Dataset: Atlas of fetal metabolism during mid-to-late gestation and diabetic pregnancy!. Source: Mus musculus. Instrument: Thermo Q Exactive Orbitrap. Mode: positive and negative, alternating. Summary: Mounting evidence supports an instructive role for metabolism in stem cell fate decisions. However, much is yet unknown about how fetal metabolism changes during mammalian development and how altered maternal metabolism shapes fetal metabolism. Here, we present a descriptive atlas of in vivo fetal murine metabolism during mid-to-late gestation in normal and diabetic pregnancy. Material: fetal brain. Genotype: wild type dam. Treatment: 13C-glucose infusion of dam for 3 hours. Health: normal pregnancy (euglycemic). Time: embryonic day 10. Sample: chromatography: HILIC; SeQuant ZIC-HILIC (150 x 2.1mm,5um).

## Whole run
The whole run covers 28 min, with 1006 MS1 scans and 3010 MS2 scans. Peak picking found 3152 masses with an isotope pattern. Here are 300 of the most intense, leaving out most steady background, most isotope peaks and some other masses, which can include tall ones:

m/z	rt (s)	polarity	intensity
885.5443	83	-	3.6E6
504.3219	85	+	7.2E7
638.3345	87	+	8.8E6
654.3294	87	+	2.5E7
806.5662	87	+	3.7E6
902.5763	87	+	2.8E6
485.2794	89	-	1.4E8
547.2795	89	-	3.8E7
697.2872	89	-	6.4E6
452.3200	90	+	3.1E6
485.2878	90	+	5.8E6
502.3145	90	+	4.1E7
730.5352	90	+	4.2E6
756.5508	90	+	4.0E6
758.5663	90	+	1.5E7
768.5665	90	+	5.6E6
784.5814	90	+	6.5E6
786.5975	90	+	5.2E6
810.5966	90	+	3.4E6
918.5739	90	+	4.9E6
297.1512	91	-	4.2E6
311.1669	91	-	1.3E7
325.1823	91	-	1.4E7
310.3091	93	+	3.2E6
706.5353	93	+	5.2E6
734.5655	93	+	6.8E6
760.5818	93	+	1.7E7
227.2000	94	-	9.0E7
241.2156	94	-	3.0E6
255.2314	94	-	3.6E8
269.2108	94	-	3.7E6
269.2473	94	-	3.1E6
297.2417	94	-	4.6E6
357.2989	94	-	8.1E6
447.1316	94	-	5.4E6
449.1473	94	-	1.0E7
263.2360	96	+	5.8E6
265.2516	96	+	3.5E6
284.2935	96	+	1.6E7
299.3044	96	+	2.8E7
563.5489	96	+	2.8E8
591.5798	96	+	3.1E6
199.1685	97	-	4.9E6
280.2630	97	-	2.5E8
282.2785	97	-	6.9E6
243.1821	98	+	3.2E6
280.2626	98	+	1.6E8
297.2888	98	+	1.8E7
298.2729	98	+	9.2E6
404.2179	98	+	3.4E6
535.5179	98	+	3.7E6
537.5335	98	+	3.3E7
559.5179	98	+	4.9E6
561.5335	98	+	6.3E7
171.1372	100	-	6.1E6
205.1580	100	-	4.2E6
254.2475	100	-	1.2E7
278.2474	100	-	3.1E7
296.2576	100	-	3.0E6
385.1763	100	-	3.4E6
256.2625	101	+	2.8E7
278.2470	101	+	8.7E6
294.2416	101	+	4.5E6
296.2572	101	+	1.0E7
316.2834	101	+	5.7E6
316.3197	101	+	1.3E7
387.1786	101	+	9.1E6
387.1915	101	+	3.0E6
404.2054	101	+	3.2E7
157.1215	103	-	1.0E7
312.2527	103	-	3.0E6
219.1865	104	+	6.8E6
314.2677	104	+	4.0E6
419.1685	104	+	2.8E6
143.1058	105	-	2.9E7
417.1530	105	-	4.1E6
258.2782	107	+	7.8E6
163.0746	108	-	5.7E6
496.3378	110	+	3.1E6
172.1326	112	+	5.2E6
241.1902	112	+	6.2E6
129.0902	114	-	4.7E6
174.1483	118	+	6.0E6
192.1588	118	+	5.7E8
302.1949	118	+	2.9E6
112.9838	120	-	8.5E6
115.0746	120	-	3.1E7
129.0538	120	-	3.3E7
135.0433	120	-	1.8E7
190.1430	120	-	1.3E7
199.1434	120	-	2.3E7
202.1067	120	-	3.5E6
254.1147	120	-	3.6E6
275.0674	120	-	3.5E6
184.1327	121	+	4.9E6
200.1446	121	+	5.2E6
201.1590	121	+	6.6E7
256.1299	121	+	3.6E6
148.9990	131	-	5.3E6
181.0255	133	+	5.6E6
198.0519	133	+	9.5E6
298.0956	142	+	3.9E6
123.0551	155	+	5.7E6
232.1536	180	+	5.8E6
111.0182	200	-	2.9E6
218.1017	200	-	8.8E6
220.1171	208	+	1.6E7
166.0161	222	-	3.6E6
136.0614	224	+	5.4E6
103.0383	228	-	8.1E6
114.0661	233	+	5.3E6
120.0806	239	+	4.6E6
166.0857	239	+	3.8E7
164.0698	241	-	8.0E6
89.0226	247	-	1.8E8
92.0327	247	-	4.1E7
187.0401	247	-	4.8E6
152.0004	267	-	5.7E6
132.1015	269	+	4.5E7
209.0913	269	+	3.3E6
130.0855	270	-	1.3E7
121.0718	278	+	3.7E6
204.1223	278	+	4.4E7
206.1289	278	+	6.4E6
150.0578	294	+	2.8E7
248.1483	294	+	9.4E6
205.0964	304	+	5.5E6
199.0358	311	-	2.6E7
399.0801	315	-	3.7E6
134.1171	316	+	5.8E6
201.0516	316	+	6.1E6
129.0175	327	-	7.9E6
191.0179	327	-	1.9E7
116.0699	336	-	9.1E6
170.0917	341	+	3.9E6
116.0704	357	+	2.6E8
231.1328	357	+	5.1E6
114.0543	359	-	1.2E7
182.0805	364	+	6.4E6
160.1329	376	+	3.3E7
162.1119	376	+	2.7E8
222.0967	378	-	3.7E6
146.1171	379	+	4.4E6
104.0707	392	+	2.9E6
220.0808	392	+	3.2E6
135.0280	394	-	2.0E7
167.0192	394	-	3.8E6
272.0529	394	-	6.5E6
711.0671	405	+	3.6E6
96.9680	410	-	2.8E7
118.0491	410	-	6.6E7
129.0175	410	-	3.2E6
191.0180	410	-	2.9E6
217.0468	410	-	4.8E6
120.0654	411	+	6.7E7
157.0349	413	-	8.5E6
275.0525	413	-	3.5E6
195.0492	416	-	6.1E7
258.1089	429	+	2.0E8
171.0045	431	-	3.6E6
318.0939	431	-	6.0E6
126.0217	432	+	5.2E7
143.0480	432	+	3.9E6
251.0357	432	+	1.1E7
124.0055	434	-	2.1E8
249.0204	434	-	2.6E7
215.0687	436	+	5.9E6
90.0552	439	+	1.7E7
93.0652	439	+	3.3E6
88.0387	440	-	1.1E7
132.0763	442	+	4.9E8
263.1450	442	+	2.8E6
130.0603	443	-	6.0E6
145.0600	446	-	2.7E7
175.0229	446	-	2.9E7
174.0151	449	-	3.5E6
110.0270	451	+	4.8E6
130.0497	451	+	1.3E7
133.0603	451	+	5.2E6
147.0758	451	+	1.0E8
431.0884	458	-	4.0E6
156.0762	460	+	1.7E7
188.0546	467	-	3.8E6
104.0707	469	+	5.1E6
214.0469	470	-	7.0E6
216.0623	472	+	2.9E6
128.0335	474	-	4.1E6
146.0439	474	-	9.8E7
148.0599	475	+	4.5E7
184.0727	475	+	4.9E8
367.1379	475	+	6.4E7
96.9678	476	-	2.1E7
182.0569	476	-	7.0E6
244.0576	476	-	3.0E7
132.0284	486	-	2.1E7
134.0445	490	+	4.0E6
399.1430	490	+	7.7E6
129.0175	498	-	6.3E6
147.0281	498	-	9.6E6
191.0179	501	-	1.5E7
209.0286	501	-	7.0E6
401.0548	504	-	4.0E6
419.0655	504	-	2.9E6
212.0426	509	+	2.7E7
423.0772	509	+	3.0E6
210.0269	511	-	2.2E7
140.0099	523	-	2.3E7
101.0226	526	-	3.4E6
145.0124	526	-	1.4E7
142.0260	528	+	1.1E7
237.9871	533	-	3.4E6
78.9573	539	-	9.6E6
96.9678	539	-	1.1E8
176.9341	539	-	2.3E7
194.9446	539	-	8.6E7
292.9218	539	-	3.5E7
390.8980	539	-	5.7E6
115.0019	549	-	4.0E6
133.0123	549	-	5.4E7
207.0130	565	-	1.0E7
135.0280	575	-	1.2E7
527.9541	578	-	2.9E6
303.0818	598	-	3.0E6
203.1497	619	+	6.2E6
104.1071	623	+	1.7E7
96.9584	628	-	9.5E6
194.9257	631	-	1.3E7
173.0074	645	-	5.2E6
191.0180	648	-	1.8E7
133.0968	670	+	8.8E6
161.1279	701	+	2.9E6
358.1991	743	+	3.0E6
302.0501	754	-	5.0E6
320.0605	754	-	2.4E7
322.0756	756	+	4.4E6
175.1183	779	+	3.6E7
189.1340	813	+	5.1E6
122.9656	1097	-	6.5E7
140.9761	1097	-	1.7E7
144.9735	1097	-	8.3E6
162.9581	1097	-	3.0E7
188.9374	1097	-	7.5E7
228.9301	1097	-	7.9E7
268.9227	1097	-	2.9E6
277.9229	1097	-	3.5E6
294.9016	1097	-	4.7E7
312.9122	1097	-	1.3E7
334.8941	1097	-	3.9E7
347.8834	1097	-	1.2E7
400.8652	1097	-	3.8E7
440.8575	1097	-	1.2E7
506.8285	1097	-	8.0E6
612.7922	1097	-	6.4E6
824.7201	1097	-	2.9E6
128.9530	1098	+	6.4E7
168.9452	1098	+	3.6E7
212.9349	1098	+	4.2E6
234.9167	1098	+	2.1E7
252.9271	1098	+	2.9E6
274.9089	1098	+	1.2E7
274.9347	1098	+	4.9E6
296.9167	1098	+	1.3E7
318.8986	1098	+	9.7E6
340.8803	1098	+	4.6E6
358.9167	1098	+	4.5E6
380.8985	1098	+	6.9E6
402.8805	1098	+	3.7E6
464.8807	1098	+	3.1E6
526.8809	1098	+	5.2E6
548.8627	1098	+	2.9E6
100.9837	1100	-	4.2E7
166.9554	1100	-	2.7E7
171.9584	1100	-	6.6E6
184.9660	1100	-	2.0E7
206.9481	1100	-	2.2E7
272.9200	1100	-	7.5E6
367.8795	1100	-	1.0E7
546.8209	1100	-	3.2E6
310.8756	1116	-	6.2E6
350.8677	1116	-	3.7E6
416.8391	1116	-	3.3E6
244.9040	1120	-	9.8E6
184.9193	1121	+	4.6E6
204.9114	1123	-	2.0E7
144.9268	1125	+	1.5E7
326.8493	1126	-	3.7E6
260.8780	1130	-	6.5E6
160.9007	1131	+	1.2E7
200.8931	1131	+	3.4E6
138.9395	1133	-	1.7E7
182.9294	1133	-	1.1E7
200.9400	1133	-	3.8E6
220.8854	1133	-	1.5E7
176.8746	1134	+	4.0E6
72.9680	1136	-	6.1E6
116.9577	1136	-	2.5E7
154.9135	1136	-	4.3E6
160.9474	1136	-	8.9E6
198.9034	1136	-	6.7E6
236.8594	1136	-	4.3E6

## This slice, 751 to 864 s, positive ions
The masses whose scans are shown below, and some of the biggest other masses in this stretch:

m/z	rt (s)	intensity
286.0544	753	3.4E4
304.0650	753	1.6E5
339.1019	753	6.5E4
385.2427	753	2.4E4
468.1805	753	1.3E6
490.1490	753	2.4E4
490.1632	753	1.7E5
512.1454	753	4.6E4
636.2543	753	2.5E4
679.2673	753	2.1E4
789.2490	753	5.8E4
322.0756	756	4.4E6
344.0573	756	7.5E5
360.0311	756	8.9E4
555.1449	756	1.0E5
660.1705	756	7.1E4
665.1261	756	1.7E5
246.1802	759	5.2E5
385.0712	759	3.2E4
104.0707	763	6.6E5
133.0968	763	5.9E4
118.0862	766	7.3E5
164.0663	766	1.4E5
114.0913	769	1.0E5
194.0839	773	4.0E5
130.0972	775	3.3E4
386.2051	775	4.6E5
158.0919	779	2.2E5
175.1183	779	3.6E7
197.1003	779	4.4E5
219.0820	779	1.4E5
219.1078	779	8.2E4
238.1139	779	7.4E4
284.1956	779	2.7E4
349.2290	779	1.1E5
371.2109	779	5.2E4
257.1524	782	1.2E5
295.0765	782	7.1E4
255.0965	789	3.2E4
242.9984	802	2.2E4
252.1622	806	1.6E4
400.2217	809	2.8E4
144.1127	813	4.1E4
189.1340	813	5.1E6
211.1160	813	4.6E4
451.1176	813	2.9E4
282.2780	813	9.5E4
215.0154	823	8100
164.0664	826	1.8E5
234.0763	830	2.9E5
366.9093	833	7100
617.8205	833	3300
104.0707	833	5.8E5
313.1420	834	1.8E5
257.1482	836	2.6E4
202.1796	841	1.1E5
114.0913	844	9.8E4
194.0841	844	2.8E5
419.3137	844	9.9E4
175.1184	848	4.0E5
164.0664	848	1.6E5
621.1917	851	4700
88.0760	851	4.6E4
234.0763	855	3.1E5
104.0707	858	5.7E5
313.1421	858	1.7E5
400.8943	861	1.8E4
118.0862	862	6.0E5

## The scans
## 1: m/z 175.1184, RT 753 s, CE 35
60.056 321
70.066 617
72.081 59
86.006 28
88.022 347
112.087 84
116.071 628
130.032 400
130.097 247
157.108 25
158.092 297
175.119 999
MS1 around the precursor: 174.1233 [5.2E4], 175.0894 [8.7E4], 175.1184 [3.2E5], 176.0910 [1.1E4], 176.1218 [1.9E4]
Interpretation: [M+H]+ of C6H14N4O2; best candidate, uncertain: Arginine, NC(N)=NCCCC(N)C(=O)O.
Ranked candidates for C6H14N4O2 [M+H]+:
- Arginine, NC(N)=NCCCC(N)C(=O)O: 0.70
- not listed: 0.30
Peak formulas, by exact mass:
- 175.119 C6H15N4O2+ (precursor)
- 158.092 C6H12N3O2+ (loss of NH3)
- 157.108 C6H13N4O+ (loss of H2O)
- 130.097 C5H12N3O+ (loss of CH3NO)
- 116.071 C5H10NO2+ (loss of CH5N3)
- 112.087 C5H10N3+ (loss of CH5NO2)
- 72.081 C4H10N+ (loss of C2H5N3O2)
- 70.066 C4H8N+ (loss of C2H7N3O2)

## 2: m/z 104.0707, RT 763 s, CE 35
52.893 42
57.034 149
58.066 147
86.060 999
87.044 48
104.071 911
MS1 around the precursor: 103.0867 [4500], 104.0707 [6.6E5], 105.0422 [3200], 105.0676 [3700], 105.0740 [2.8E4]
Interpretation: [M+H]+ of C4H9NO2; best candidate, uncertain: 3-aminoisobutanoic acid, CC(CN)C(=O)O.
Ranked candidates for C4H9NO2 [M+H]+:
- 3-aminoisobutanoic acid, CC(CN)C(=O)O: 0.62
- not listed: 0.38
Peak formulas, by exact mass:
- 104.071 C4H10NO2+ (precursor)
- 87.044 C4H7O2+ (loss of NH3)
- 86.060 C4H8NO+ (loss of H2O)
- 58.066 C3H8N+ (loss of CH2O2)
- 57.034 C3H5O+ (loss of CH5NO)

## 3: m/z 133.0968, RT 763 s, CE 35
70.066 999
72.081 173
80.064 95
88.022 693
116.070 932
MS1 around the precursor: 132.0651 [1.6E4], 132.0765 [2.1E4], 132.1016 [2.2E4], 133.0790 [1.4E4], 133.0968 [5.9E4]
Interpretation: [M+H]+ of C5H12N2O2, probably Ornithine, NCCCC(N)C(=O)O.
Ranked candidates for C5H12N2O2 [M+H]+:
- Ornithine, NCCCC(N)C(=O)O: 0.79
- not listed: 0.21
Peak formulas, by exact mass:
- 116.070 C5H10NO2+ (loss of NH3)
- 72.081 C4H10N+ (loss of CH3NO2)
- 70.066 C4H8N+ (loss of CH5NO2)

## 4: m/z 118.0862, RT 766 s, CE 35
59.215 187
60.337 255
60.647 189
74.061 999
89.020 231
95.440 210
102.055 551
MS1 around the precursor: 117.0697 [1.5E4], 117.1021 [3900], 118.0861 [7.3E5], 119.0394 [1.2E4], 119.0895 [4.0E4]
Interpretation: Composition C5H12NO2+; not identified further.
Peak formulas, by exact mass:
- 102.055 C4H8NO2+ (loss of CH4)
- 74.061 C3H8NO+ (loss of C2H4O)

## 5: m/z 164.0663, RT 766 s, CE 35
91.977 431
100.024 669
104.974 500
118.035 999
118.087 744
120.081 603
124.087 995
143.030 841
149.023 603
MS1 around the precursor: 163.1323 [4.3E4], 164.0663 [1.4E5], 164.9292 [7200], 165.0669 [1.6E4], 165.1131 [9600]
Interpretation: Reads as magnesium adduct ion (MgC6H10N3O+). This scan alone may not settle the call.

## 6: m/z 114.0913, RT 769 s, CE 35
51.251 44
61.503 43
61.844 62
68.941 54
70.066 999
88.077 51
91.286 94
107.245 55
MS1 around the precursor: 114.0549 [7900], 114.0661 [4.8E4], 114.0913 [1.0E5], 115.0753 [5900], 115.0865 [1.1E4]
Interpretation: Ion C6H12NO+, likely [M+H]+ of C6H11NO; structure open.
Ranked candidates for C6H11NO [M+H]+:
- 2,4,5-trimethyl-2,5-dihydro-1,3-oxazole, CC1=NC(C)OC1C: 0.26
- not listed: 0.74
Peak formulas, by exact mass:
- 88.077 C4H10NO+ (loss of C2H2)
- 70.066 C4H8N+ (loss of C2H4O)

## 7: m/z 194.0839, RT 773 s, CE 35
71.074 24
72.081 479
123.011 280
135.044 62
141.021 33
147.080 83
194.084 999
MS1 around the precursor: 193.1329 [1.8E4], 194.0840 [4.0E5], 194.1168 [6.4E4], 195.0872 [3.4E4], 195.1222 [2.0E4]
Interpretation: Ion formula probably C7H16NO3S+.
Peak formulas, by exact mass:
- 194.084 C7H16NO3S+ (precursor)
- 123.011 C3H7O3S+ (loss of C4H9N)
- 72.081 C4H10N+ (loss of C3H6O3S)

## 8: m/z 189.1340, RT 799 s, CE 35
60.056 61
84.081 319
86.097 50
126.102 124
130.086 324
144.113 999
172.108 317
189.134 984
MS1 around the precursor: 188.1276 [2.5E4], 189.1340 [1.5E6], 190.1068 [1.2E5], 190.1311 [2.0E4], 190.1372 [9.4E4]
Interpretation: [M+H]+, C7H16N4O2, NC(N)=NCCCCC(N)C(=O)O, Homoarginine [level 2].
Peak formulas, by exact mass:
- 189.134 C7H17N4O2+ (precursor)
- 172.108 C7H14N3O2+ (loss of NH3)
- 144.113 C6H14N3O+ (loss of CH3NO)
- 130.086 C6H12NO2+ (*CCCCC(N)C(=O)O)
- 126.102 C6H12N3+ (loss of CH5NO2)
- 86.097 C5H12N+ (loss of C2H5N3O2)
- 84.081 C5H10N+ (loss of C2H7N3O2)

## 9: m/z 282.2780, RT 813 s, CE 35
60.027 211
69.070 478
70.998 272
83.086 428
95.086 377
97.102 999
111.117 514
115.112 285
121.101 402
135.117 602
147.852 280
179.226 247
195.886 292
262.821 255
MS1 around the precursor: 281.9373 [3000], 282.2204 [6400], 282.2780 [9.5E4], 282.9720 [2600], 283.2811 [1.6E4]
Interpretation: Composition C18H36NO+; not identified further.
Peak formulas, by exact mass:
- 135.117 C10H15+
- 121.101 C9H13+
- 115.112 C7H15O+ (loss of C11H21N)
- 111.117 C8H15+ (loss of C10H21NO)
- 97.102 C7H13+ (loss of C11H23NO)
- 95.086 C7H11+ (loss of C11H25NO)
- 83.086 C6H11+ (loss of C12H25NO)
- 69.070 C5H9+

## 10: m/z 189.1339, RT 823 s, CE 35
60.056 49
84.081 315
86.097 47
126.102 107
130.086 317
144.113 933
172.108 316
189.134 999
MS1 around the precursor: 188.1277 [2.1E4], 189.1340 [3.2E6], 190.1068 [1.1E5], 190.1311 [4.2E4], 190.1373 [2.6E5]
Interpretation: C7H16N4O2, seen as [M+H]+. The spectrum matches Homoarginine, NC(N)=NCCCCC(N)C(=O)O (MSI level 2).
Peak formulas, by exact mass:
- 189.134 C7H17N4O2+ (precursor)
- 172.108 C7H14N3O2+ (loss of NH3)
- 144.113 C6H14N3O+ (loss of CH3NO)
- 130.086 C6H12NO2+ (*CCCCC(N)C(=O)O)
- 126.102 C6H12N3+ (loss of CH5NO2)
- 86.097 C5H12N+ (loss of C2H5N3O2)
- 84.081 C5H10N+ (loss of C2H7N3O2)

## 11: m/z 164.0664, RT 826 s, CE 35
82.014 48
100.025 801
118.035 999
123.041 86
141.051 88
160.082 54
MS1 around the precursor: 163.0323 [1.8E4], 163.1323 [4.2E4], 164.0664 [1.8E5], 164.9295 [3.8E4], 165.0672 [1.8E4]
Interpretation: Reads as magnesium adduct ion (MgC6H10N3O+).

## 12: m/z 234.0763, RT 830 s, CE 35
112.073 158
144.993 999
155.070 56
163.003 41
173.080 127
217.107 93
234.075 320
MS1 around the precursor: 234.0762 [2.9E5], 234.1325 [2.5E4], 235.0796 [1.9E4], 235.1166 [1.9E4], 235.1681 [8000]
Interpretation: [M+Na]+ of C7H17NO4S; best candidate, uncertain: C[N+](C)(CCO)CCCS(=O)(=O)[O-]. Class: Organic sulfonic acids and derivatives.
Ranked candidates for C7H17NO4S [M+Na]+:
- C[N+](C)(CCO)CCCS(=O)(=O)[O-]: 0.59
- not listed: 0.41
Peak formulas, by exact mass:
- 234.075 C7H17NNaO4S+ (precursor)
- 163.003 C3H8NaO4S+ (loss of C4H9N)
- 144.993 C3H6NaO3S+ (loss of C4H11NO)
- 112.073 C4H11NNaO+ (loss of C3H6O3S)

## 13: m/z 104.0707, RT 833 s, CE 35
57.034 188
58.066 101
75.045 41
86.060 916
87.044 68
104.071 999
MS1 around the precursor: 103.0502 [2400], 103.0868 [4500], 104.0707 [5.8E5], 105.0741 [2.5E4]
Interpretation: [M+H]+ of C4H9NO2; best candidate, uncertain: 3-aminoisobutanoic acid, CC(CN)C(=O)O.
Ranked candidates for C4H9NO2 [M+H]+:
- 3-aminoisobutanoic acid, CC(CN)C(=O)O: 0.62
- not listed: 0.38
Peak formulas, by exact mass:
- 104.071 C4H10NO2+ (precursor)
- 87.044 C4H7O2+ (loss of NH3)
- 86.060 C4H8NO+ (loss of H2O)
- 75.045 C3H7O2+ (loss of CH3N)
- 58.066 C3H8N+ (loss of CH2O2)
- 57.034 C3H5O+ (loss of CH5NO)

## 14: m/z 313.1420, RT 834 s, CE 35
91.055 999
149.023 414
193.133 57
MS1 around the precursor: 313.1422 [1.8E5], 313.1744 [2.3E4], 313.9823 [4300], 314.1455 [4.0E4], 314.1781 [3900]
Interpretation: [M+H]+ of C19H20O4; probably Benzyl butyl phthalate, CCCCOC(=O)c1ccccc1C(=O)OCc1ccccc1 or a near isomer.
Peak formulas, by exact mass:
- 149.023 C8H5O3+ (loss of C11H16O)
- 91.055 C7H7+

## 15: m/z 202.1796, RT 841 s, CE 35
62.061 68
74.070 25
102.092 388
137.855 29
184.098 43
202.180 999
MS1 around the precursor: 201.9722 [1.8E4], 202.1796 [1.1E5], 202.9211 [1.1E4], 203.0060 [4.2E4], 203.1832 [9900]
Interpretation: [M+H]+ of C11H23NO2, probably 4-Hydroxy-1-(2-hydroxyethyl)-2,2,6,6-tetramethylpiperidine, CC1(C)CC(O)CC(C)(C)N1CCO.
Ranked candidates for C11H23NO2 [M+H]+:
- 4-Hydroxy-1-(2-hydroxyethyl)-2,2,6,6-tetramethylpiperidine, CC1(C)CC(O)CC(C)(C)N1CCO: 0.77
- not listed: 0.23
Peak formulas, by exact mass:
- 202.180 C11H24NO2+ (precursor)
- 102.092 C5H12NO+ (loss of C6H12O)
- 62.061 C2H8NO+ (loss of C9H16O)

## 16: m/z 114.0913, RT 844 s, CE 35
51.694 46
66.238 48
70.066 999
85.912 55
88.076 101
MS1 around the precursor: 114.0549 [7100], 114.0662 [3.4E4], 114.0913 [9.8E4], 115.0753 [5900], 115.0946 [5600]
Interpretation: Ion C6H12NO+, likely [M+H]+ of C6H11NO; structure open.
Peak formulas, by exact mass:
- 88.076 C4H10NO+ (loss of C2H2)
- 70.066 C4H8N+ (loss of C2H4O)

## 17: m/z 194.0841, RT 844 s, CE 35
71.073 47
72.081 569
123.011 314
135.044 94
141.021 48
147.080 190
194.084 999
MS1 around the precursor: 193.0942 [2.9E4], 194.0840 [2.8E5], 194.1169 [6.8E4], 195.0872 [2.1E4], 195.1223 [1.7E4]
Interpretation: Ion formula probably C7H16NO3S+.
Peak formulas, by exact mass:
- 194.084 C7H16NO3S+ (precursor)
- 123.011 C3H7O3S+ (loss of C4H9N)
- 72.081 C4H10N+ (loss of C3H6O3S)

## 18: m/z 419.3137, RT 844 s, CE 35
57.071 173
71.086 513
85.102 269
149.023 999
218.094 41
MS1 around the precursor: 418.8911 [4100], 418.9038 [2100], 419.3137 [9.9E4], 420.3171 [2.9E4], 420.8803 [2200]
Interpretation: Formula candidates: C26H43O4+ 0.84. Assuming C26H43O4+: assigned product ions: 149.023 C8H5O3+, 85.102 C6H13+, 71.086 C5H11+, 57.071 C4H9+. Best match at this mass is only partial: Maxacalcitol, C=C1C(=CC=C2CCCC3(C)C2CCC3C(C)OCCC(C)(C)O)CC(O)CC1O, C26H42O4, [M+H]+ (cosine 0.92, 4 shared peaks).

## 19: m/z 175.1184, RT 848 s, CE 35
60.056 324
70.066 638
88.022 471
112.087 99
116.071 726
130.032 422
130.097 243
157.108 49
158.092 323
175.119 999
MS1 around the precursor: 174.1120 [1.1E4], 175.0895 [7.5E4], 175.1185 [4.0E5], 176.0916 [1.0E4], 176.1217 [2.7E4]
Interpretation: [M+H]+ of C6H14N4O2; best candidate, uncertain: Arginine, NC(N)=NCCCC(N)C(=O)O.
Ranked candidates for C6H14N4O2 [M+H]+:
- Arginine, NC(N)=NCCCC(N)C(=O)O: 0.69
- not listed: 0.31
Peak formulas, by exact mass:
- 175.119 C6H15N4O2+ (precursor)
- 158.092 C6H12N3O2+ (loss of NH3)
- 157.108 C6H13N4O+ (loss of H2O)
- 130.097 C5H12N3O+ (loss of CH3NO)
- 116.071 C5H10NO2+ (loss of CH5N3)
- 112.087 C5H10N3+ (loss of CH5NO2)
- 70.066 C4H8N+ (loss of C2H7N3O2)

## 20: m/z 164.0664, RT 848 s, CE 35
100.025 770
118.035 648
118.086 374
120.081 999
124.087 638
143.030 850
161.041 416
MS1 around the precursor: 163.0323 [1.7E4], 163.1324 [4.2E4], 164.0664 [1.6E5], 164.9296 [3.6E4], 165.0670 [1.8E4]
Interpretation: Reads as magnesium adduct ion (MgC6H10N3O+). This scan alone may not settle the call.

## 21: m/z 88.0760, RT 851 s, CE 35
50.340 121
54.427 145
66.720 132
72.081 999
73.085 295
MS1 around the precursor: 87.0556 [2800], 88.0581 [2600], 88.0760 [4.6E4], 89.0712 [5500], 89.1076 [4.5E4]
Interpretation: Composition C4H10NO+; not identified further.

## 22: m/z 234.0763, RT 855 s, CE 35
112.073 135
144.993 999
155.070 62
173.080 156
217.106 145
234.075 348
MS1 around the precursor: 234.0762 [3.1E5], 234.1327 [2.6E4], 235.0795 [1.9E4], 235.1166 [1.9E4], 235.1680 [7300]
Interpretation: [M+Na]+ of C7H17NO4S; best candidate, uncertain: C[N+](C)(CCO)CCCS(=O)(=O)[O-]. Class: Organic sulfonic acids and derivatives.
Ranked candidates for C7H17NO4S [M+Na]+:
- C[N+](C)(CCO)CCCS(=O)(=O)[O-]: 0.59
- not listed: 0.41
Peak formulas, by exact mass:
- 234.075 C7H17NNaO4S+ (precursor)
- 144.993 C3H6NaO3S+ (loss of C4H11NO)
- 112.073 C4H11NNaO+ (loss of C3H6O3S)

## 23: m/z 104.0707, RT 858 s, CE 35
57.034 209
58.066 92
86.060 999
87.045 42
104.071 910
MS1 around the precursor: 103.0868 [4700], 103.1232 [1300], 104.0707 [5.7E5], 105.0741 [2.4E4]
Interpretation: [M+H]+ of C4H9NO2; best candidate, uncertain: 3-aminoisobutanoic acid, CC(CN)C(=O)O.
Ranked candidates for C4H9NO2 [M+H]+:
- 3-aminoisobutanoic acid, CC(CN)C(=O)O: 0.62
- not listed: 0.38
Peak formulas, by exact mass:
- 104.071 C4H10NO2+ (precursor)
- 87.045 C4H7O2+ (loss of NH3)
- 86.060 C4H8NO+ (loss of H2O)
- 58.066 C3H8N+ (loss of CH2O2)
- 57.034 C3H5O+ (loss of CH5NO)

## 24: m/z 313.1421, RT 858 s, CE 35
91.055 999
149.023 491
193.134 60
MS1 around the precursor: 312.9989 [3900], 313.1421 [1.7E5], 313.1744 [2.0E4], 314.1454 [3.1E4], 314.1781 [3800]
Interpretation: [M+H]+ of C19H20O4; probably Benzyl butyl phthalate, CCCCOC(=O)c1ccccc1C(=O)OCc1ccccc1 or a near isomer.
Peak formulas, by exact mass:
- 149.023 C8H5O3+ (loss of C11H16O)
- 91.055 C7H7+

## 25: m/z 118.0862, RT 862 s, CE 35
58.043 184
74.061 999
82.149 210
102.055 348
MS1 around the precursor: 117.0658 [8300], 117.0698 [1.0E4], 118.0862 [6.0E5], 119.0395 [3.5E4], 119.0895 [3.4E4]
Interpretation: Composition C5H12NO2+; not identified further.
Peak formulas, by exact mass:
- 102.055 C4H8NO2+ (loss of CH4)
- 74.061 C3H8NO+ (loss of C2H4O)

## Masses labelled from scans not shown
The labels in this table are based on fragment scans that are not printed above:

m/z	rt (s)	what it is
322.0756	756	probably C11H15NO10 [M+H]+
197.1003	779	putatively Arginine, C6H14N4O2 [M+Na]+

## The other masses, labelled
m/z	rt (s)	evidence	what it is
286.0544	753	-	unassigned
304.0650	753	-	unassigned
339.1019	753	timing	probably [M+NH4]+ of the molecule that gives 322.0756 (C11H15NO10)
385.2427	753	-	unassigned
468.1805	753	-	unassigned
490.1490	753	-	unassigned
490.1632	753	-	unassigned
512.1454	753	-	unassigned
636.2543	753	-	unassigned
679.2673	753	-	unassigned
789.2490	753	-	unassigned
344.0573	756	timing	probably [M+Na]+ of the molecule that gives 322.0756 (C11H15NO10)
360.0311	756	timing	probably [M+K]+ of the molecule that gives 322.0756 (C11H15NO10)
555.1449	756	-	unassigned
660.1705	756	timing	probably [2M+NH4]+ of the molecule that gives 322.0756 (C11H15NO10)
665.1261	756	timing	probably [2M+Na]+ of the molecule that gives 322.0756 (C11H15NO10)
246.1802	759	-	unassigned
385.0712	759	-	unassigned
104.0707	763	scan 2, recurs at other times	tentatively 3-aminoisobutanoic acid, C4H9NO2 [M+H]+ (perhaps background, or a peak's tail)
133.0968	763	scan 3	likely Ornithine, C5H12N2O2 [M+H]+
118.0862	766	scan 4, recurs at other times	C5H12NO2+ (perhaps background, or a peak's tail)
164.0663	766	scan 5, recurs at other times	probably a magnesium adduct ion (perhaps background, or a peak's tail)
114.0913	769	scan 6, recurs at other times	probably C6H11NO [M+H]+ (perhaps background, or a peak's tail)
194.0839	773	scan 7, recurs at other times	tentatively C7H16NO3S+ (perhaps background, or a peak's tail)
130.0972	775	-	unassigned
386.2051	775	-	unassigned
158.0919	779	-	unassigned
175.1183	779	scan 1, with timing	probably [M+H]+ of the molecule that gives 197.1003 (putatively Arginine)
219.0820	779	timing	probably [M+2Na-H]+ of the molecule that gives 197.1003 (putatively Arginine)
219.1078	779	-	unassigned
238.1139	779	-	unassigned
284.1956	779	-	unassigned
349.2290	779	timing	probably [2M+H]+ of the molecule that gives 197.1003 (putatively Arginine)
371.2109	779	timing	probably [2M+Na]+ of the molecule that gives 197.1003 (putatively Arginine)
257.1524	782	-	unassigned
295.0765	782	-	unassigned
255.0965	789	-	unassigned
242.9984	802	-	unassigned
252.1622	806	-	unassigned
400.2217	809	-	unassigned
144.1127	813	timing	probably an in-source fragment of the molecule that gives 189.1340 (putatively Homoarginine)
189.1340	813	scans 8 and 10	putatively Homoarginine, C7H16N4O2 [M+H]+
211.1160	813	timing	probably [M+Na]+ of the molecule that gives 189.1340 (putatively Homoarginine)
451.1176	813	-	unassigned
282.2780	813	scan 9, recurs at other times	C18H36NO+ (perhaps background, or a peak's tail)
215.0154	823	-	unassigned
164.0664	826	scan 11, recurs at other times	probably a magnesium adduct ion (perhaps background, or a peak's tail)
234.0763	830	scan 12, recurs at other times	tentatively C[N+](C)(CCO)CCCS(=O)(=O)[O-], C7H17NO4S [M+Na]+, usually a lab contaminant (perhaps background, or a peak's tail)
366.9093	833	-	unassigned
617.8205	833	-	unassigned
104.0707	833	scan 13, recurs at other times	tentatively 3-aminoisobutanoic acid, C4H9NO2 [M+H]+ (perhaps background, or a peak's tail)
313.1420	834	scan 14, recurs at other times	likely Benzyl butyl phthalate or an isomer, C19H20O4 [M+H]+, usually a lab contaminant (perhaps background, or a peak's tail)
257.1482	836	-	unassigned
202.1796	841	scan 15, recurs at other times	likely 4-Hydroxy-1-(2-hydroxyethyl)-2,2,6,6-tetramethylpiperidine, C11H23NO2 [M+H]+, usually a lab contaminant (perhaps background, or a peak's tail)
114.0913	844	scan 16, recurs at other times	probably C6H11NO [M+H]+ (perhaps background, or a peak's tail)
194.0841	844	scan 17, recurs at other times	tentatively C7H16NO3S+ (perhaps background, or a peak's tail)
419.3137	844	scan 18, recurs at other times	unassigned (perhaps background, or a peak's tail)
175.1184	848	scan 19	tentatively Arginine, C6H14N4O2 [M+H]+
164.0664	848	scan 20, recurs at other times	probably a magnesium adduct ion (perhaps background, or a peak's tail)
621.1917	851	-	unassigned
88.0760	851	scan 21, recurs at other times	probably C4H10NO+ (perhaps background, or a peak's tail)
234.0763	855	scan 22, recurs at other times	tentatively C[N+](C)(CCO)CCCS(=O)(=O)[O-], C7H17NO4S [M+Na]+, usually a lab contaminant (perhaps background, or a peak's tail)
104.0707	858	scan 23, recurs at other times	tentatively 3-aminoisobutanoic acid, C4H9NO2 [M+H]+ (perhaps background, or a peak's tail)
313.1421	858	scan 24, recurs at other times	likely Benzyl butyl phthalate or an isomer, C19H20O4 [M+H]+, usually a lab contaminant (perhaps background, or a peak's tail)
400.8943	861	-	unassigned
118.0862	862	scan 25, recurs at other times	C5H12NO2+ (perhaps background, or a peak's tail)

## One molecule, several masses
- At 756 s, 6 masses probably come from one molecule, C11H15NO10: 322.0756 [M+H]+, 344.0573 [M+Na]+, 339.1019 [M+NH4]+, 360.0311 [M+K]+, 665.1261 [2M+Na]+ and 660.1705 [2M+NH4]+.
- At 779 s, 5 masses probably come from one molecule, putatively Arginine (C6H14N4O2): 197.1003 [M+Na]+, 175.1183 [M+H]+, 219.0820 [M+2Na-H]+, 349.2290 [2M+H]+ and 371.2109 [2M+Na]+.
- At 813 s, 3 masses probably come from one molecule, putatively Homoarginine (C7H16N4O2): 189.1340 [M+H]+, 211.1160 [M+Na]+ and 144.1127 fragment.